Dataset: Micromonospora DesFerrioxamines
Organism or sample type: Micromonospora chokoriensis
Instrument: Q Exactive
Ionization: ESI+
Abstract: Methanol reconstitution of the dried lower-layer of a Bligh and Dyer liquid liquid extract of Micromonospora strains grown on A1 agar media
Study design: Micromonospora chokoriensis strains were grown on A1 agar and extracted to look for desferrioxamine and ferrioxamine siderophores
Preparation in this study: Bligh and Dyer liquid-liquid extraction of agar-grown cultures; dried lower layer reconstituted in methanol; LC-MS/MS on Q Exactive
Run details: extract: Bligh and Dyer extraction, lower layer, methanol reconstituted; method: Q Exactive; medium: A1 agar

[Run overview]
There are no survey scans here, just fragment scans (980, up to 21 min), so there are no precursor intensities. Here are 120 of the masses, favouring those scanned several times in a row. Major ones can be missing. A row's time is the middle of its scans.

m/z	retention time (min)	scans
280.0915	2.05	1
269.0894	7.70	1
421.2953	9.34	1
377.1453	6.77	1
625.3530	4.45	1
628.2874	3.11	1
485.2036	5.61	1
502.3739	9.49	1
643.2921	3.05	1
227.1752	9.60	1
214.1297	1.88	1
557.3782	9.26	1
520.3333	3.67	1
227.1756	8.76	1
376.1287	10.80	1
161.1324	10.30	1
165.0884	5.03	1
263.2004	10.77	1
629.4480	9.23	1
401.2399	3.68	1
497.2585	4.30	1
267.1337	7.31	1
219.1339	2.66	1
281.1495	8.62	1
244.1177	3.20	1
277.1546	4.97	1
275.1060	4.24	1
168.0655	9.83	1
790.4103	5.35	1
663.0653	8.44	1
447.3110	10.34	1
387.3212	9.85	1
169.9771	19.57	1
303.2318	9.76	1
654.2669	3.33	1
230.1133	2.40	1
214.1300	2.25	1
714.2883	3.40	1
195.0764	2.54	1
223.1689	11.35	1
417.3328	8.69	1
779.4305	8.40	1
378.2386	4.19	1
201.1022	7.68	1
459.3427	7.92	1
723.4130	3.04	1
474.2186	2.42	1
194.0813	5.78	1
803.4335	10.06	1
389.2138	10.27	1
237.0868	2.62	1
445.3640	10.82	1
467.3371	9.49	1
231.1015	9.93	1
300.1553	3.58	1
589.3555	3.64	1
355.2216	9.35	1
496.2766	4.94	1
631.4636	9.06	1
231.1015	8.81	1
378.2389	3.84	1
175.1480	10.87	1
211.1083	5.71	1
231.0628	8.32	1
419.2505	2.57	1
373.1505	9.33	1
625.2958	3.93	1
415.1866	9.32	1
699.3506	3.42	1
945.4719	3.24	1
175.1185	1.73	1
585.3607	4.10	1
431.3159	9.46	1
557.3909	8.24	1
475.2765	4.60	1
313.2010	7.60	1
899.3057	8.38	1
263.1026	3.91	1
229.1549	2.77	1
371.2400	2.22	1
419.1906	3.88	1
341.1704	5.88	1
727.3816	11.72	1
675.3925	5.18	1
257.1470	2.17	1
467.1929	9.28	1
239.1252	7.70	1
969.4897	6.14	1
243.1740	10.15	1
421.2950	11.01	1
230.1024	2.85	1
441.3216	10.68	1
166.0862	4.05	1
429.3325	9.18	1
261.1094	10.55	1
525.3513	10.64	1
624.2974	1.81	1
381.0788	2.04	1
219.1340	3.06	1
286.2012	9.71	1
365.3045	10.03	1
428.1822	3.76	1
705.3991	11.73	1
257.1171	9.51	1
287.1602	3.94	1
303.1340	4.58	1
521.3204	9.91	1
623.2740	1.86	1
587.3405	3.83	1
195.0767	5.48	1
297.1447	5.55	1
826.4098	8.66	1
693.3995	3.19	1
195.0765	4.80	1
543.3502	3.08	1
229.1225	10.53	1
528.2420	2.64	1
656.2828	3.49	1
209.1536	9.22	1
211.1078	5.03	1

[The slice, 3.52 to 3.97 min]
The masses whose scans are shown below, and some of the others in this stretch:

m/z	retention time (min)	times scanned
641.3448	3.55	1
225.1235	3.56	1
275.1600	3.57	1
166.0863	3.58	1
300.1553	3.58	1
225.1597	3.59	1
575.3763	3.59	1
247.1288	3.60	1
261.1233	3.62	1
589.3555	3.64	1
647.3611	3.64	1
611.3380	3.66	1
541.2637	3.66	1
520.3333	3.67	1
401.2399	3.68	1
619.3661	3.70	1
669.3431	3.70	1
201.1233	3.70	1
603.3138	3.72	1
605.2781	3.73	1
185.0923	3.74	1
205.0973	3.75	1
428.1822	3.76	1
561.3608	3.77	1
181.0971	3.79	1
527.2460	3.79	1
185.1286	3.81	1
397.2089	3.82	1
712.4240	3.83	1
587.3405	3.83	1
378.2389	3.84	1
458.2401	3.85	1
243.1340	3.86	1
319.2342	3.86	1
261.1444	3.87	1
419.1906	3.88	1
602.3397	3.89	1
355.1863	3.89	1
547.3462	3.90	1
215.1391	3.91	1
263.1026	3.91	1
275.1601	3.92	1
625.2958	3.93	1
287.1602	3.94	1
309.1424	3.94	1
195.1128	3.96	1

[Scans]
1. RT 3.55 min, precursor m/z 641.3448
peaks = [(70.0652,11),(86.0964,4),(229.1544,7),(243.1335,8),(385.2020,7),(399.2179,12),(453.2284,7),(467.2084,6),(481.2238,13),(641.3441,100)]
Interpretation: Low-mass fragments fit 86.0964 C5H12N+, 70.0652 C4H8N+.

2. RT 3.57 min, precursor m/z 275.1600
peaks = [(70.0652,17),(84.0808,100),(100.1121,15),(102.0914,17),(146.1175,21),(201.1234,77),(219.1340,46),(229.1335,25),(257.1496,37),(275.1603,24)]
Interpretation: Ion C12H23N2O5+, likely [M+H]+ of C12H22N2O5; structure open. (p = 0.94).
Annotated peaks:
- 70.0652 = C4H8N+
- 84.0808 = C5H10N+
- 100.1121 = C6H14N+
- 102.0914 = C5H12NO+
- 146.1175 = C7H16NO2+
- 201.1234 = C9H17N2O3+ loss of C3H6O2
- 219.1340 = C9H19N2O4+ loss of C3H4O
- 257.1496 = C12H21N2O4+ loss of H2O
- 275.1603 = C12H23N2O5+ (precursor)
Ranked candidates for C12H22N2O5 [M+H]+:
- CCC(=O)N(O)CCCCCNC(=O)CCC(=O)O (in silico): 19%
- not listed: 81%

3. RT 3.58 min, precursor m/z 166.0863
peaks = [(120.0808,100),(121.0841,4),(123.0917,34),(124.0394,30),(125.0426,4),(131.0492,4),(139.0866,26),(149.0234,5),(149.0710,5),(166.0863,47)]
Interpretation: The ion is C9H12NO2+. (p = 1.00).
Annotated peaks:
- 120.0808 = C8H10N+ loss of CH2O2
- 124.0394 = C6H6NO2+ loss of C3H6
- 166.0863 = C9H12NO2+ (precursor)
Ranked candidates:
- Cinnamic acid, O=C(O)C=Cc1ccccc1 as [M+NH4]+: 26%
- Phenylalanine, NC(Cc1ccccc1)C(=O)O as [M+H]+: 11%
- not listed: 63%

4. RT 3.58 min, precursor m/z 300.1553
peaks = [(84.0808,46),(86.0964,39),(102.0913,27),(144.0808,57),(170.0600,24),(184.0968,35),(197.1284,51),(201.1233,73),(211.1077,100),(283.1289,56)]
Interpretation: The ion is C13H22N3O5+. (p = 0.98).
Annotated peaks:
- 84.0808 = C5H10N+
- 86.0964 = C5H12N+
- 102.0913 = C5H12NO+
- 144.0808 = C10H10N+
- 170.0600 = C11H8NO+
- 184.0968 = C9H14NO3+
- 197.1284 = C10H17N2O2+
- 201.1233 = C9H17N2O3+ loss of C4H5NO2
- 211.1077 = C10H15N2O3+ loss of C3H7NO2
- 283.1289 = C13H19N2O5+ loss of NH3

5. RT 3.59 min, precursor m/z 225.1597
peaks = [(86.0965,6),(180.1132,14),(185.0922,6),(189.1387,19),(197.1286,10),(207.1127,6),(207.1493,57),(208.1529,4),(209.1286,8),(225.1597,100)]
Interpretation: The ion is C12H21N2O2+. (p = 0.94).
Annotated peaks:
- 86.0965 = C5H12N+
- 189.1387 = C12H17N2+ loss of 2 H2O
- 197.1286 = C10H17N2O2+ loss of C2H4
- 207.1493 = C12H19N2O+ loss of H2O
- 209.1286 = C11H17N2O2+ loss of CH4
- 225.1597 = C12H21N2O2+ (precursor)

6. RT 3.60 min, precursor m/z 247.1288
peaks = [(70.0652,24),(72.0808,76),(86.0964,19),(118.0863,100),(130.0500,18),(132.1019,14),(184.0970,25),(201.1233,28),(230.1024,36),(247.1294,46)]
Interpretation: Ion C10H19N2O5+, likely [M+H]+ of C10H18N2O5; structure open. (p = 0.95).
Annotated peaks:
- 70.0652 = C4H8N+
- 72.0808 = C4H10N+
- 86.0964 = C5H12N+
- 118.0863 = C5H12NO2+
- 130.0500 = C5H8NO3+
- 132.1019 = C6H14NO2+
- 184.0970 = C9H14NO3+ loss of CH5NO2
- 201.1233 = C9H17N2O3+ loss of CH2O2
- 230.1024 = C10H16NO5+ loss of NH3
- 247.1294 = C10H19N2O5+ (precursor)
Ranked candidates for C10H18N2O5 [M+H]+:
- gamma-glutamylvaline, CC(C)C(NC(=O)CCC(N)C(=O)O)C(=O)O: 34%
- 2-amino-5-[[(1S)-1-carboxybutyl]amino]-5-oxopentanoic acid, CCCC(NC(=O)CCC(N)C(=O)O)C(=O)O: 10%
- H-glu-val-oh, CC(C)C(NC(=O)C(N)CCC(=O)O)C(=O)O: 3%
- not listed: 53%

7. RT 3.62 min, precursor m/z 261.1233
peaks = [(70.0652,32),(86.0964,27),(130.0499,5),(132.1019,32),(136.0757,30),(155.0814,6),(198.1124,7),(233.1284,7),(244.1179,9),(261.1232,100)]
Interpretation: [M+H]+ of C14H16N2O3; probably cyclo(tyrosyl-prolyl), O=C1NC(Cc2ccc(O)cc2)C(=O)N2CCCC12 or a near isomer. (p = 0.84).
Annotated peaks:
- 70.0652 = C4H8N+
- 86.0964 = C5H12N+
- 130.0499 = C5H8NO3+
- 136.0757 = C8H10NO+
- 155.0814 = C7H11N2O2+
- 233.1284 = C13H17N2O2+ loss of CO
- 261.1232 = C14H17N2O3+ (precursor)

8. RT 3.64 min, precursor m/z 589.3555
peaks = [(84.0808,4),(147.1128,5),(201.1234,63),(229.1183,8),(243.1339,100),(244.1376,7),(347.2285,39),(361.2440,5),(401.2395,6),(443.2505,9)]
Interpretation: [M+H]+ of C26H48N6O9; a weak lead is CC(=O)N(O)CCCCCNC(=O)CCC(=O)N(O)CCCCCNC(=O)CCC(=O)N(O)CCCCCNC=O or something close to it. (p = 0.51).
Annotated peaks:
- 84.0808 = C5H10N+
- 147.1128 = C6H15N2O2+
- 201.1234 = C9H17N2O3+
- 229.1183 = C10H17N2O4+
- 243.1339 = C11H19N2O4+
- 347.2285 = C15H31N4O5+
- 361.2440 = C16H33N4O5+
- 401.2395 = C18H33N4O6+
- 443.2505 = C20H35N4O7+
Ranked candidates for C26H48N6O9 [M+H]+:
- CC(=O)N(O)CCCCCNC(=O)CCC(=O)N(O)CCCCCNC(=O)CCC(=O)N(O)CCCCCNC=O: 15%
- CC(=O)NCCCCN(O)C(=O)CCC(=O)NCCCCCN(O)C(=O)CCC(=O)NCCCCCN(O)C(C)=O (in silico): 4%
- CC(=O)N(O)CCCCCNC(=O)CCC(=O)N(O)CCCCCNC(=O)CCC(=O)NCCCCC(N)C(=O)O (in silico): 3%
- not listed: 78%

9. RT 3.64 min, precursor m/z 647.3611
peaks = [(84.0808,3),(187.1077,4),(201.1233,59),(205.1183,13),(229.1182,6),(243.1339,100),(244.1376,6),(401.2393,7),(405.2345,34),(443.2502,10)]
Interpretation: Level 3: related to the [M+H]+ ion of deferoxamine, CC(=O)N(O)CCCCCNC(=O)CCC(=O)N(O)CCCCCNC(=O)CCC(=O)N(O)CCCCCN, with +C3H2O3 (+86.0004 Da). Likely C28H50N6O11, observed as [M+H]+. The scaffold is a hypothesis.
Annotated peaks:
- 201.1233 = C9H17N2O3+
- 205.1183 = C8H17N2O4+
- 243.1339 = C11H19N2O4+
- 405.2345 = C17H33N4O7+
- 443.2502 = C20H35N4O7+

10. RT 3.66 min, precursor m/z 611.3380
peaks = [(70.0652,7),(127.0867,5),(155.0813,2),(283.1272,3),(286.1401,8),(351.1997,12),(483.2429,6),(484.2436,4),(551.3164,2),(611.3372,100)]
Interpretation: Elutes with scan 8, and the two masses fit one molecule, C26H48N6O9, as [M+H]+ there and [M+Na]+ here. That would make the ion C26H48N6NaO9+.
Annotated peaks:
- 70.0652 = C4H8N+
- 127.0867 = C6H11N2O+
- 155.0813 = C7H11N2O2+
- 286.1401 = C12H20N3O5+
- 483.2429 = C20H36N4NaO8+
- 551.3164 = C24H44N6NaO7+ loss of C2H4O2
- 611.3372 = C26H48N6NaO9+ (precursor)

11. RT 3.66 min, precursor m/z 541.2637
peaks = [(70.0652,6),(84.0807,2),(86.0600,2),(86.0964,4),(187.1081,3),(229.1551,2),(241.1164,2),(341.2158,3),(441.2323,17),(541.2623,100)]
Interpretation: Low-mass fragments fit 86.0964 C5H12N+, 86.0600 C4H8NO+, 84.0807 C5H10N+, 70.0652 C4H8N+.

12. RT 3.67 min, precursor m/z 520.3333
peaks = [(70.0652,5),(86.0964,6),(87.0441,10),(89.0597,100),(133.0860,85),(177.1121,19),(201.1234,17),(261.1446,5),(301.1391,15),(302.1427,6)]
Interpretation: The ion is C22H50NO12+. (p = 0.96).
Annotated peaks:
- 87.0441 = C4H7O2+
- 89.0597 = C4H9O2+
- 133.0860 = C6H13O3+
- 177.1121 = C8H17O4+

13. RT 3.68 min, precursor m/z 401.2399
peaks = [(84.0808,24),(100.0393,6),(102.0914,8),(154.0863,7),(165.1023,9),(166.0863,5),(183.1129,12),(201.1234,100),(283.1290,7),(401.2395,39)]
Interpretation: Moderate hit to Bisucaberin, O=C1CCC(=O)N(O)CCCCCNC(=O)CCC(=O)N(O)CCCCCN1; C18H32N4O6 as [M+H]+. The formula is firmer than the structure.
Annotated peaks:
- 100.0393 = C4H6NO2+
- 154.0863 = C8H12NO2+
- 165.1023 = C9H13N2O+
- 166.0863 = C9H12NO2+
- 183.1129 = C9H15N2O2+
- 201.1234 = C9H17N2O3+
- 283.1290 = C13H19N2O5+
- 401.2395 = C18H33N4O6+ (precursor)

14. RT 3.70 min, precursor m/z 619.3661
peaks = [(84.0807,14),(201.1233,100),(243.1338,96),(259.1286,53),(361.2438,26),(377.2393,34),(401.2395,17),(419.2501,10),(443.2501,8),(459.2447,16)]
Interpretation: [M+H]+ of C27H50N6O10; a weak lead is CC(=O)N(O)CCCCCNC(=O)CCC(=O)N(O)CCCCCN(O)C(=O)CCC(=O)NCCCCCN(O)C(C)=O or something close to it. (p = 0.52).
Annotated peaks:
- 84.0807 = C5H10N+
- 201.1233 = C9H17N2O3+
- 243.1338 = C11H19N2O4+
- 259.1286 = C11H19N2O5+
- 361.2438 = C16H33N4O5+
- 377.2393 = C16H33N4O6+
- 401.2395 = C18H33N4O6+
- 419.2501 = C18H35N4O7+
- 443.2501 = C20H35N4O7+
- 459.2447 = C20H35N4O8+

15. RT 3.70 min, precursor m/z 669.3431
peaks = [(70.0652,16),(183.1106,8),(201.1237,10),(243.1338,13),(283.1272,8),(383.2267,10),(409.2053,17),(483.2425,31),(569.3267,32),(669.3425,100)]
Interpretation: Elutes with scan 9, and the two masses fit one molecule, C28H50N6O11, as [M+H]+ there and [M+Na]+ here. So this ion is probably C28H50N6NaO11+.
Annotated peaks:
- 70.0652 = C4H8N+
- 183.1106 = C7H16N2NaO2+
- 201.1237 = C9H17N2O3+
- 243.1338 = C11H19N2O4+
- 483.2425 = C20H36N4NaO8+
- 569.3267 = C24H46N6NaO8+
- 669.3425 = C28H50N6NaO11+ (precursor)

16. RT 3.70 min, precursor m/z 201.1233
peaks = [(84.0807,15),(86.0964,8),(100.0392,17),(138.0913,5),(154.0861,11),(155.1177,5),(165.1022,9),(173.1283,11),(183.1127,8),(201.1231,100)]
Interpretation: The ion is C9H17N2O3+. May be an in-source fragment. (p = 0.99).
Annotated peaks:
- 84.0807 = C5H10N+
- 86.0964 = C5H12N+
- 100.0392 = C4H6NO2+
- 138.0913 = C8H12NO+ loss of CH5NO2
- 154.0861 = C8H12NO2+ loss of CH5NO
- 155.1177 = C8H15N2O+ loss of CH2O2
- 165.1022 = C9H13N2O+ loss of 2 H2O
- 173.1283 = C8H17N2O2+ loss of CO
- 183.1127 = C9H15N2O2+ loss of H2O
- 201.1231 = C9H17N2O3+ (precursor)

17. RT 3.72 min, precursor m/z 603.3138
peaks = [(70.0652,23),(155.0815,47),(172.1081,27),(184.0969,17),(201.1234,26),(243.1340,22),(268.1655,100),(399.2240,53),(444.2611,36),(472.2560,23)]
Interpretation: Ion C29H43N6O8+, likely [M+H]+ of C29H42N6O8; structure open. (p = 0.90).
Annotated peaks:
- 70.0652 = C4H8N+
- 155.0815 = C7H11N2O2+
- 172.1081 = C7H14N3O2+
- 184.0969 = C9H14NO3+
- 201.1234 = C9H17N2O3+
- 243.1340 = C11H19N2O4+
- 268.1655 = C13H22N3O3+
- 399.2240 = C18H31N4O6+
- 444.2611 = C23H34N5O4+
- 472.2560 = C24H34N5O5+

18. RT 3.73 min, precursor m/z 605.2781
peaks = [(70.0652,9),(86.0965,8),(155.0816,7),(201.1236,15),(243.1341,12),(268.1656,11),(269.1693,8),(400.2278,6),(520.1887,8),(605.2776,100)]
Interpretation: Low-mass fragments fit 155.0816 C7H11N2O2+, 86.0965 C5H12N+, 70.0652 C4H8N+. Candidate ion formulas, none certain: C24H41N6O12+ 0.33.

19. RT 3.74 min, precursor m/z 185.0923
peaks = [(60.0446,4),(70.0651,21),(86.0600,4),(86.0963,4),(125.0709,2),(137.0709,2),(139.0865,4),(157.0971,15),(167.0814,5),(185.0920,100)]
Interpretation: The ion is C8H13N2O3+. (p = 1.00). Class: Carboxylic acids and derivatives.
Annotated peaks:
- 60.0446 = C2H6NO+
- 70.0651 = C4H8N+
- 86.0600 = C4H8NO+ loss of C4H5NO2
- 86.0963 = C5H12N+ loss of C3HNO3
- 125.0709 = C6H9N2O+ loss of C2H4O2
- 137.0709 = C7H9N2O+ loss of CH4O2
- 139.0865 = C7H11N2O+ loss of CH2O2
- 157.0971 = C7H13N2O2+ loss of CO
- 167.0814 = C8H11N2O2+ loss of H2O
- 185.0920 = C8H13N2O3+ (precursor)
Ranked candidates for C8H12N2O3 [M+H]+:
- S,R,R-cyclo(Ala, OHPro), CC1N=C(O)C2CC(O)CN2C1=O: 11%
- O=C1NC(CO)C(=O)N2CCCC12: 4%
- not listed: 85%

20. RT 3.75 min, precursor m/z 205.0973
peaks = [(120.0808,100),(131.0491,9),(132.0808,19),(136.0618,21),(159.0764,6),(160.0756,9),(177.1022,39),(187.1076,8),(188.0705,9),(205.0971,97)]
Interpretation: Ion C11H13N2O2+, likely [M+H]+ of C11H12N2O2; structure open. (p = 0.97).
Annotated peaks:
- 120.0808 = C8H10N+ loss of C3H3NO2
- 131.0491 = C9H7O+ loss of C2H6N2O
- 132.0808 = C9H10N+ loss of C2H3NO2
- 160.0756 = C10H10NO+ loss of CH3NO
- 177.1022 = C10H13N2O+ loss of CO
- 188.0705 = C11H10NO2+ loss of NH3
- 205.0971 = C11H13N2O2+ (precursor)

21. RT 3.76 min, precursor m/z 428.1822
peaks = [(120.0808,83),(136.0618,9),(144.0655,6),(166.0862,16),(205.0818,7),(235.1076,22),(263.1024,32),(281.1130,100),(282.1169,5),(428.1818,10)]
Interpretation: [M+H]+ of C22H25N3O6; a weak lead is Phe-Asp-Phe, NC(Cc1ccccc1)C(=O)NC(CC(=O)O)C(=O)NC(Cc1ccccc1)C(=O)O or something close to it. (p = 0.63).
Annotated peaks:
- 120.0808 = C8H10N+
- 144.0655 = C6H10NO3+
- 166.0862 = C9H12NO2+
- 205.0818 = C7H13N2O5+
- 235.1076 = C12H15N2O3+
- 263.1024 = C13H15N2O4+
- 281.1130 = C13H17N2O5+
- 428.1818 = C22H26N3O6+ (precursor)

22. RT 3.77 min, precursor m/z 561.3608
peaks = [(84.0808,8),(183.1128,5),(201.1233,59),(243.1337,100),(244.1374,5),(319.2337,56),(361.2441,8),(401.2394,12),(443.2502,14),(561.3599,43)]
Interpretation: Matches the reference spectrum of deferoxamine. Formula C25H48N6O8, ion [M+H]+, structure CC(=O)N(O)CCCCCNC(=O)CCC(=O)N(O)CCCCCNC(=O)CCC(=O)N(O)CCCCCN.
Annotated peaks:
- 84.0808 = C5H10N+
- 183.1128 = C9H15N2O2+
- 201.1233 = C9H17N2O3+
- 243.1337 = C11H19N2O4+ (*C(=O)CCC(=O)NCCCCCN(O)C(C)=O)
- 319.2337 = C14H31N4O4+ (*N(O)CCCCCNC(=O)CCC(=O)N(O)CCCCCN)
- 361.2441 = C16H33N4O5+
- 401.2394 = C18H33N4O6+
- 443.2502 = C20H35N4O7+
- 561.3599 = C25H49N6O8+ (precursor)

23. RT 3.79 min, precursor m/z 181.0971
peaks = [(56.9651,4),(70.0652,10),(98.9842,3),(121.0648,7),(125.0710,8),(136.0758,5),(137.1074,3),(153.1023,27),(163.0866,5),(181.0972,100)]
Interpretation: The ion is C9H13N2O2+. (p = 0.97).
Annotated peaks:
- 70.0652 = C4H8N+
- 121.0648 = C8H9O+ loss of CH4N2O
- 125.0710 = C6H9N2O+ loss of C3H4O
- 136.0758 = C8H10NO+ loss of CH3NO
- 137.1074 = C8H13N2+ loss of CO2
- 153.1023 = C8H13N2O+ loss of CO
- 163.0866 = C9H11N2O+ loss of H2O
- 181.0972 = C9H13N2O2+ (precursor)

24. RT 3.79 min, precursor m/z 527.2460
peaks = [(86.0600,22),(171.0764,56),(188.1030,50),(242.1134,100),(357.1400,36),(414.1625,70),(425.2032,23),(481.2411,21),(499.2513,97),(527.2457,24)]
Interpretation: Ion C22H35N6O9+, likely [M+H]+ of C22H34N6O9; structure open. (p = 0.94).
Annotated peaks:
- 86.0600 = C4H8NO+
- 171.0764 = C7H11N2O3+
- 188.1030 = C7H14N3O3+
- 242.1134 = C10H16N3O4+
- 357.1400 = C14H21N4O7+
- 414.1625 = C16H24N5O8+
- 425.2032 = C19H29N4O7+
- 481.2411 = C21H33N6O7+ loss of CH2O2
- 499.2513 = C21H35N6O8+ loss of CO
- 527.2457 = C22H35N6O9+ (precursor)

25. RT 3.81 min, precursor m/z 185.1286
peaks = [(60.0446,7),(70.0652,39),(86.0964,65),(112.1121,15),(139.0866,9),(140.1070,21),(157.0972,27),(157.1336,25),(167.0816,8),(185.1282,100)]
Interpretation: The ion is C9H17N2O2+. (p = 0.98).
Annotated peaks:
- 60.0446 = C2H6NO+
- 70.0652 = C4H8N+
- 86.0964 = C5H12N+ loss of C4H5NO2
- 112.1121 = C7H14N+ loss of C2H3NO2
- 139.0866 = C7H11N2O+ loss of C2H6O
- 140.1070 = C8H14NO+ loss of CH3NO
- 157.0972 = C7H13N2O2+ loss of C2H4
- 157.1336 = C8H17N2O+ loss of CO
- 185.1282 = C9H17N2O2+ (precursor)

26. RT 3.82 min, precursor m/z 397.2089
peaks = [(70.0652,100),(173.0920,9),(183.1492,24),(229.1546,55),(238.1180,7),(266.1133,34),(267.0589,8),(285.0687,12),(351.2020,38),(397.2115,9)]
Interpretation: Ion C18H29N4O6+, likely [M+H]+ of C18H28N4O6; structure open. (p = 0.88).
Annotated peaks:
- 70.0652 = C4H8N+
- 173.0920 = C7H13N2O3+
- 183.1492 = C10H19N2O+
- 229.1546 = C11H21N2O3+
- 238.1180 = C11H16N3O3+
- 266.1133 = C12H16N3O4+
- 351.2020 = C17H27N4O4+ loss of CH2O2
- 397.2115 = C18H29N4O6+ (precursor)
Ranked candidates for C18H28N4O6 [M+H]+:
- CCC(C)C(NC(=O)C1CCCN1C(=O)CNC(=O)C1CCC(=O)N1)C(=O)O (in silico): 11%
- CC(C)CC(NC(=O)C1CCCN1C(=O)CNC(=O)C1CCC(=O)N1)C(=O)O (in silico): 3%
- not listed: 86%

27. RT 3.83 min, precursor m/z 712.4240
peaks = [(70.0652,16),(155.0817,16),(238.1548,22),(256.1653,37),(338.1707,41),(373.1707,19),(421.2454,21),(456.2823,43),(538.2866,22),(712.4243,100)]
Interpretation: Low-mass fragments fit 155.0817 C7H11N2O2+, 70.0652 C4H8N+.

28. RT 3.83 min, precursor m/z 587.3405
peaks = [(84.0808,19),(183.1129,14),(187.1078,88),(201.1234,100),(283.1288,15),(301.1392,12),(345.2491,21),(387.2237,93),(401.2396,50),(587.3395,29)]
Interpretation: C26H46N6O9, seen as [M+H]+. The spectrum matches desmethylenylnocardamine, O=C1CCC(=O)N(O)CCCCCNC(=O)CCC(=O)N(O)CCCCNC(=O)CCC(=O)N(O)CCCCCN1 (MSI level 2).
Annotated peaks:
- 84.0808 = C5H10N+
- 183.1129 = C9H15N2O2+
- 187.1078 = C8H15N2O3+
- 201.1234 = C9H17N2O3+
- 283.1288 = C13H19N2O5+
- 301.1392 = C13H21N2O6+
- 387.2237 = C17H31N4O6+
- 401.2396 = C18H33N4O6+
- 587.3395 = C26H47N6O9+ (precursor)

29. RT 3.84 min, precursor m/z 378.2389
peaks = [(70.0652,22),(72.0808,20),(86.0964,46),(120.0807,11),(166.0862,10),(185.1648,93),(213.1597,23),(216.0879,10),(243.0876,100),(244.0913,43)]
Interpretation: Low-mass fragments fit 120.0807 C8H10N+, 86.0964 C5H12N+, 72.0808 C4H10N+, 70.0652 C4H8N+.

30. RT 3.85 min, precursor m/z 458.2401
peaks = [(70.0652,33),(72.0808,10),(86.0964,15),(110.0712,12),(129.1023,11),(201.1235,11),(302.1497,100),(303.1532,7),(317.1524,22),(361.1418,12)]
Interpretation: Ion formula probably C23H32N5O5+. (p = 0.59).
Annotated peaks:
- 70.0652 = C4H8N+
- 72.0808 = C4H10N+
- 86.0964 = C5H12N+
- 110.0712 = C5H8N3+
- 129.1023 = C6H13N2O+
- 201.1235 = C9H17N2O3+
- 302.1497 = C16H20N3O3+
- 317.1524 = C20H19N3O+•
- 361.1418 = C21H19N3O3+•
Ranked candidates for C23H31N5O5 [M+H]+:
- CCCC(NC(=O)CN)C(=O)N1CCCC1C(=O)NC(Cc1c[nH]c2ccccc12)C(=O)O (in silico): 5%
- CC(C)C(NC(=O)CN)C(=O)N1CCCC1C(=O)NC(Cc1c[nH]c2ccccc12)C(=O)O (in silico): 3%
- CC(N)C(=O)NC(C)(C)C(=O)N1CCCC1C(=O)NC(Cc1c[nH]c2ccccc12)C(=O)O (in silico): 3%
- not listed: 89%

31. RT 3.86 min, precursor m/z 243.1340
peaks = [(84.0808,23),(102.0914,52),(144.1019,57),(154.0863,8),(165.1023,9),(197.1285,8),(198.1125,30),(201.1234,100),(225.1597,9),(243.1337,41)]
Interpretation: The ion is C11H19N2O4+. (p = 1.00).
Annotated peaks:
- 84.0808 = C5H10N+
- 102.0914 = C5H12NO+
- 144.1019 = C7H14NO2+ loss of C4H5NO2
- 154.0863 = C8H12NO2+ loss of C3H7NO2
- 165.1023 = C9H13N2O+ loss of C2H6O3
- 197.1285 = C10H17N2O2+ loss of CH2O2
- 198.1125 = C10H16NO3+ loss of CH3NO
- 201.1234 = C9H17N2O3+ loss of C2H2O
- 243.1337 = C11H19N2O4+ (precursor)

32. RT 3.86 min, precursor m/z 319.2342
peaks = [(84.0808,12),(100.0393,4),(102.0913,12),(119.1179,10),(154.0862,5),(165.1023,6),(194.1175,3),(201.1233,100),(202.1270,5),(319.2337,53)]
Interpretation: The ion is C14H31N4O4+. May be an in-source fragment. (p = 0.93).
Annotated peaks:
- 84.0808 = C5H10N+
- 102.0913 = C5H12NO+
- 119.1179 = C5H15N2O+
- 154.0862 = C8H12NO2+
- 165.1023 = C9H13N2O+
- 201.1233 = C9H17N2O3+
- 319.2337 = C14H31N4O4+ (precursor)

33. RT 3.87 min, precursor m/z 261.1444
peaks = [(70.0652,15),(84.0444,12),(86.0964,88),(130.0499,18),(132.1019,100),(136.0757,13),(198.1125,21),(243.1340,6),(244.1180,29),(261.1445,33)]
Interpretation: [M+H]+ of C11H20N2O5; a weak lead is 2-[[(4S)-4-amino-4-carboxybutanoyl]amino]hexanoic acid, CCCCC(NC(=O)CCC(N)C(=O)O)C(=O)O or something close to it. (p = 0.51).
Annotated peaks:
- 70.0652 = C4H8N+
- 84.0444 = C4H6NO+
- 86.0964 = C5H12N+
- 130.0499 = C5H8NO3+
- 132.1019 = C6H14NO2+
- 136.0757 = C8H10NO+
- 198.1125 = C10H16NO3+ loss of CH5NO2
- 243.1340 = C11H19N2O4+ loss of H2O
- 244.1180 = C11H18NO5+ loss of NH3
- 261.1445 = C11H21N2O5+ (precursor)

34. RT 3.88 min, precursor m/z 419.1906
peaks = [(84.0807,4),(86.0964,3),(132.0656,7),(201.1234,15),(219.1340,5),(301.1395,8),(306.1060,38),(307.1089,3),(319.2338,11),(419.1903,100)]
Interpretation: Comes out with scan 26, and the two masses fit one molecule, C18H28N4O6, as [M+H]+ there and [M+Na]+ here. The ion is then C18H28N4NaO6+.
Annotated peaks:
- 84.0807 = C5H10N+
- 86.0964 = C5H12N+
- 132.0656 = C5H10NO3+
- 201.1234 = C9H17N2O3+
- 219.1340 = C9H19N2O4+
- 301.1395 = C13H21N2O6+
- 306.1060 = C12H17N3NaO5+
- 419.1903 = C18H28N4NaO6+ (precursor)

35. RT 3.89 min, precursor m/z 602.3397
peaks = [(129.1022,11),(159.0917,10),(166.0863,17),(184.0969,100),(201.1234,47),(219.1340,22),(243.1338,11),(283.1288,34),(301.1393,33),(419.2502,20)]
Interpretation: [M+H]+ of C27H47N5O10; a weak lead is O=C1CCC(=O)N(O)CCCCCNC(=O)CCC(=O)N(O)CCCCCOC(=O)CCC(=O)N(O)CCCCCN1 or something close to it. (p = 0.51).
Annotated peaks:
- 129.1022 = C6H13N2O+
- 159.0917 = C10H11N2+
- 166.0863 = C9H12NO2+
- 184.0969 = C9H14NO3+
- 201.1234 = C9H17N2O3+
- 219.1340 = C9H19N2O4+
- 243.1338 = C11H19N2O4+
- 283.1288 = C13H19N2O5+
- 301.1393 = C13H21N2O6+
- 419.2502 = C18H35N4O7+
Ranked candidates for C27H47N5O10 [M+H]+:
- O=C1CCC(=O)N(O)CCCCCNC(=O)CCC(=O)N(O)CCCCCOC(=O)CCC(=O)N(O)CCCCCN1: 28%
- not listed: 72%

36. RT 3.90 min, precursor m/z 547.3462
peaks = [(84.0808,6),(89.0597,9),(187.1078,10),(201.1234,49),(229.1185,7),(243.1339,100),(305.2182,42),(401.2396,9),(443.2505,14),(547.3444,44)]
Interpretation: [M+H]+ of C24H46N6O8; a weak lead is CC(=O)N(O)CCCCCNC(=O)CCC(=O)N(O)CCCCCNC(=O)CCC(=O)N(O)CCCCN or something close to it. (p = 0.52).
Annotated peaks:
- 84.0808 = C5H10N+
- 89.0597 = C4H9O2+
- 187.1078 = C8H15N2O3+
- 201.1234 = C9H17N2O3+
- 229.1185 = C10H17N2O4+
- 243.1339 = C11H19N2O4+
- 305.2182 = C13H29N4O4+
- 401.2396 = C18H33N4O6+
- 443.2505 = C20H35N4O7+
- 547.3444 = C24H47N6O8+ (precursor)
Ranked candidates for C24H46N6O8 [M+H]+:
- CC(=O)N(O)CCCCCNC(=O)CCC(=O)N(O)CCCCCNC(=O)CCC(=O)N(O)CCCCN: 37%
- not listed: 63%

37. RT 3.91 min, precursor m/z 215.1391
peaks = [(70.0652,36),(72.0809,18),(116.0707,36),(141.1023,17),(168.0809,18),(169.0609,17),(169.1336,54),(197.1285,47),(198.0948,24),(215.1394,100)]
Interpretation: Ion C10H19N2O3+, likely [M+H]+ of C10H18N2O3; structure open. (p = 0.95).
Annotated peaks:
- 70.0652 = C4H8N+
- 72.0809 = C4H10N+
- 116.0707 = C5H10NO2+ loss of C5H9NO
- 141.1023 = C7H13N2O+ loss of C3H6O2
- 169.1336 = C9H17N2O+ loss of CH2O2
- 197.1285 = C10H17N2O2+ loss of H2O
- 215.1394 = C10H19N2O3+ (precursor)

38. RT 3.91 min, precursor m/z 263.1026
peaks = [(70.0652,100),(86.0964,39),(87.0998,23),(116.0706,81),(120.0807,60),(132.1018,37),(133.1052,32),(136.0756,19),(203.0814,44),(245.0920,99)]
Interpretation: [M+H]+ of C13H14N2O4; a weak lead is O=C(O)CC1NC(=O)C(Cc2ccccc2)NC1=O or something close to it. (p = 0.65).
Annotated peaks:
- 70.0652 = C4H8N+
- 116.0706 = C5H10NO2+
- 120.0807 = C8H10N+
- 136.0756 = C8H10NO+
- 203.0814 = C11H11N2O2+ loss of C2H4O2
- 245.0920 = C13H13N2O3+ loss of H2O

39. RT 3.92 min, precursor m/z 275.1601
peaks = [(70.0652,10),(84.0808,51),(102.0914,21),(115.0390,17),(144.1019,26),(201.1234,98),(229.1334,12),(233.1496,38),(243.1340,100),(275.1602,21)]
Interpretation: Ion C12H23N2O5+, likely [M+H]+ of C12H22N2O5; structure open. (p = 0.95).
Annotated peaks:
- 70.0652 = C4H8N+
- 84.0808 = C5H10N+
- 102.0914 = C5H12NO+
- 115.0390 = C5H7O3+
- 144.1019 = C7H14NO2+
- 201.1234 = C9H17N2O3+ loss of C3H6O2
- 233.1496 = C10H21N2O4+ loss of C2H2O
- 243.1340 = C11H19N2O4+ loss of CH4O
- 275.1602 = C12H23N2O5+ (precursor)
Ranked candidates for C12H22N2O5 [M+H]+:
- COC(=O)CCC(=O)NCCCCCN(O)C(C)=O (in silico): 18%
- not listed: 82%

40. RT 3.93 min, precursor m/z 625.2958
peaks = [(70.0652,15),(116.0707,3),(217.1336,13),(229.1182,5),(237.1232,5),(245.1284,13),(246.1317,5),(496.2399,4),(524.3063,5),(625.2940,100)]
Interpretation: Low-mass fragments fit 116.0707 C5H10NO2+, 70.0652 C4H8N+.

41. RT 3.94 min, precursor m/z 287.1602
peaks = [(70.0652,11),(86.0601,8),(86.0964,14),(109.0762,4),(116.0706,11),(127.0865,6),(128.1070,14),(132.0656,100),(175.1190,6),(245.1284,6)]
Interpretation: Ion C13H23N2O5+, likely [M+H]+ of C13H22N2O5; structure open. (p = 1.00).
Annotated peaks:
- 70.0652 = C4H8N+
- 86.0601 = C4H8NO+
- 86.0964 = C5H12N+
- 116.0706 = C5H10NO2+
- 127.0865 = C6H11N2O+
- 128.1070 = C7H14NO+
- 132.0656 = C5H10NO3+
Ranked candidates for C13H22N2O5 [M+H]+:
- CCC(C)C(NC(C)=O)C(=O)N1CC(O)CC1C(=O)O (in silico): 9%
- CCCCC(NC(C)=O)C(=O)N1CC(O)CC1C(=O)O: 6%
- CC(=O)NC(CC(C)C)C(=O)N1CC(O)CC1C(=O)O (in silico): 6%
- CC(=O)NC(C(=O)N1CC(O)CC1C(=O)O)C(C)(C)C: 3%
- not listed: 76%

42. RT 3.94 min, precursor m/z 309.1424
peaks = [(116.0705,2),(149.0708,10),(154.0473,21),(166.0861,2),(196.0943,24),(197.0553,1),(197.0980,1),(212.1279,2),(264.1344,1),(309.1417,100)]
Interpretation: Appears at about the same time as scan 41, and the two masses fit one molecule, C13H22N2O5, as [M+H]+ there and [M+Na]+ here. The ion is then C13H22N2NaO5+.
Annotated peaks:
- 116.0705 = C5H10NO2+
- 149.0708 = C8H9N2O+
- 154.0473 = C5H9NNaO3+
- 166.0861 = C9H12NO2+
- 196.0943 = C8H15NNaO3+
- 197.0553 = C8H9N2O4+
- 212.1279 = C11H18NO3+ loss of C2H4NNaO2
- 309.1417 = C13H22N2NaO5+ (precursor)

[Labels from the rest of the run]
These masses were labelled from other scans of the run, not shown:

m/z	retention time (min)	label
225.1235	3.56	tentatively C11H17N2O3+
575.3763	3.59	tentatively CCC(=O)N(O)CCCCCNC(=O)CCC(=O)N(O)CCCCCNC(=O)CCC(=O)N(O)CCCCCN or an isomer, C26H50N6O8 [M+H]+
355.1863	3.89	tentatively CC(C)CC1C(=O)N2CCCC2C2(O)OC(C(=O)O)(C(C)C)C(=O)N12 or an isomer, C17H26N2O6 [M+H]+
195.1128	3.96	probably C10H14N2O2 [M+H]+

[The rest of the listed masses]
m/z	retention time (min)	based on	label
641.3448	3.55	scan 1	unknown
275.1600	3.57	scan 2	probably C12H22N2O5 [M+H]+
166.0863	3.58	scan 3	C9H12NO2+
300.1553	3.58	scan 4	C13H22N3O5+
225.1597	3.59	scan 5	C12H21N2O2+
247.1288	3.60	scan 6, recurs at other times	probably C10H18N2O5 [M+H]+ (perhaps background, or a peak's tail)
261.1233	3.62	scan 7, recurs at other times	likely cyclo(tyrosyl-prolyl) or an isomer, C14H16N2O3 [M+H]+ (perhaps background, or a peak's tail)
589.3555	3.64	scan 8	tentatively CC(=O)N(O)CCCCCNC(=O)CCC(=O)N(O)CCCCCNC(=O)CCC(=O)N(O)CCCCCNC=O or an isomer, C26H48N6O9 [M+H]+
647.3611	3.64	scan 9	probably C28H50N6O11 [M+H]+
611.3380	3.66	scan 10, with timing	probably [M+Na]+ of the molecule that gives 589.3555 (C26H48N6O9)
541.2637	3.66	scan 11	unknown
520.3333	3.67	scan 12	C22H50NO12+
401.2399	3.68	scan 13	tentatively Bisucaberin or an isomer, C18H32N4O6 [M+H]+
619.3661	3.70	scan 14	tentatively CC(=O)N(O)CCCCCNC(=O)CCC(=O)N(O)CCCCCN(O)C(=O)CCC(=O)NCCCCCN(O)C(C)=O or an isomer, C27H50N6O10 [M+H]+
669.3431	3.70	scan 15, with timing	probably [M+Na]+ of the molecule that gives 647.3611 (C28H50N6O11)
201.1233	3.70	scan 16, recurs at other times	C9H17N2O3+ (perhaps background, or a peak's tail)
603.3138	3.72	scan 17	probably C29H42N6O8 [M+H]+
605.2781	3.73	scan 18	unknown
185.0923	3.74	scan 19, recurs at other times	C8H13N2O3+ (perhaps background, or a peak's tail)
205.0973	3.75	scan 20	probably C11H12N2O2 [M+H]+
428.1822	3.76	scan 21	tentatively Phe-Asp-Phe or an isomer, C22H25N3O6 [M+H]+
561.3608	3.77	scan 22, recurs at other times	putatively deferoxamine, C25H48N6O8 [M+H]+ (perhaps background, or a peak's tail)
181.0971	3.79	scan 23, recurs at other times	C9H13N2O2+ (perhaps background, or a peak's tail)
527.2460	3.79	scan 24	probably C22H34N6O9 [M+H]+
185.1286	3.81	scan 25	C9H17N2O2+
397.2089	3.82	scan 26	probably C18H28N4O6 [M+H]+
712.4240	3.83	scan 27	unknown
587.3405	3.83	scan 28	putatively desmethylenylnocardamine, C26H46N6O9 [M+H]+
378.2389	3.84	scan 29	unknown
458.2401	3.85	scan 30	tentatively C23H32N5O5+
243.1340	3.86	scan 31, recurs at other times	C11H19N2O4+ (perhaps background, or a peak's tail)
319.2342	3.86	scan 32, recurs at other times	C14H31N4O4+ (perhaps background, or a peak's tail)
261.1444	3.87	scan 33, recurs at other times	tentatively 2-[[(4S)-4-amino-4-carboxybutanoyl]amino]hexanoic acid or an isomer, C11H20N2O5 [M+H]+ (perhaps background, or a peak's tail)
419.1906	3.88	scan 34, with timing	probably [M+Na]+ of the molecule that gives 397.2089 (C18H28N4O6)
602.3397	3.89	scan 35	tentatively O=C1CCC(=O)N(O)CCCCCNC(=O)CCC(=O)N(O)CCCCCOC(=O)CCC(=O)N(O)CCCCCN1 or an isomer, C27H47N5O10 [M+H]+
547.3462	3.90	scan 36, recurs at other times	tentatively CC(=O)N(O)CCCCCNC(=O)CCC(=O)N(O)CCCCCNC(=O)CCC(=O)N(O)CCCCN or an isomer, C24H46N6O8 [M+H]+ (perhaps background, or a peak's tail)
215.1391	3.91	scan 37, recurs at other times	probably C10H18N2O3 [M+H]+ (perhaps background, or a peak's tail)
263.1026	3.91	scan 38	tentatively O=C(O)CC1NC(=O)C(Cc2ccccc2)NC1=O or an isomer, C13H14N2O4 [M+H]+
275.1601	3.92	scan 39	probably C12H22N2O5 [M+H]+
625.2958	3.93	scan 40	unknown
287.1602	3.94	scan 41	probably C13H22N2O5 [M+H]+
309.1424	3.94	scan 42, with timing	probably [M+Na]+ of the molecule that gives 287.1602 (C13H22N2O5)

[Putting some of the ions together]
- At 3.64 min, 2 masses probably come from one molecule, tentatively CC(=O)N(O)CCCCCNC(=O)CCC(=O)N(O)CCCCCNC(=O)CCC(=O)N(O)CCCCCNC=O or an isomer (C26H48N6O9): 589.3555 [M+H]+ and 611.3380 [M+Na]+.
- At 3.64 min, 2 masses probably come from one molecule, C28H50N6O11: 647.3611 [M+H]+ and 669.3431 [M+Na]+.
- At 3.82 min, 2 masses probably come from one molecule, C18H28N4O6: 397.2089 [M+H]+ and 419.1906 [M+Na]+.
- At 3.94 min, 2 masses probably come from one molecule, C13H22N2O5: 287.1602 [M+H]+ and 309.1424 [M+Na]+.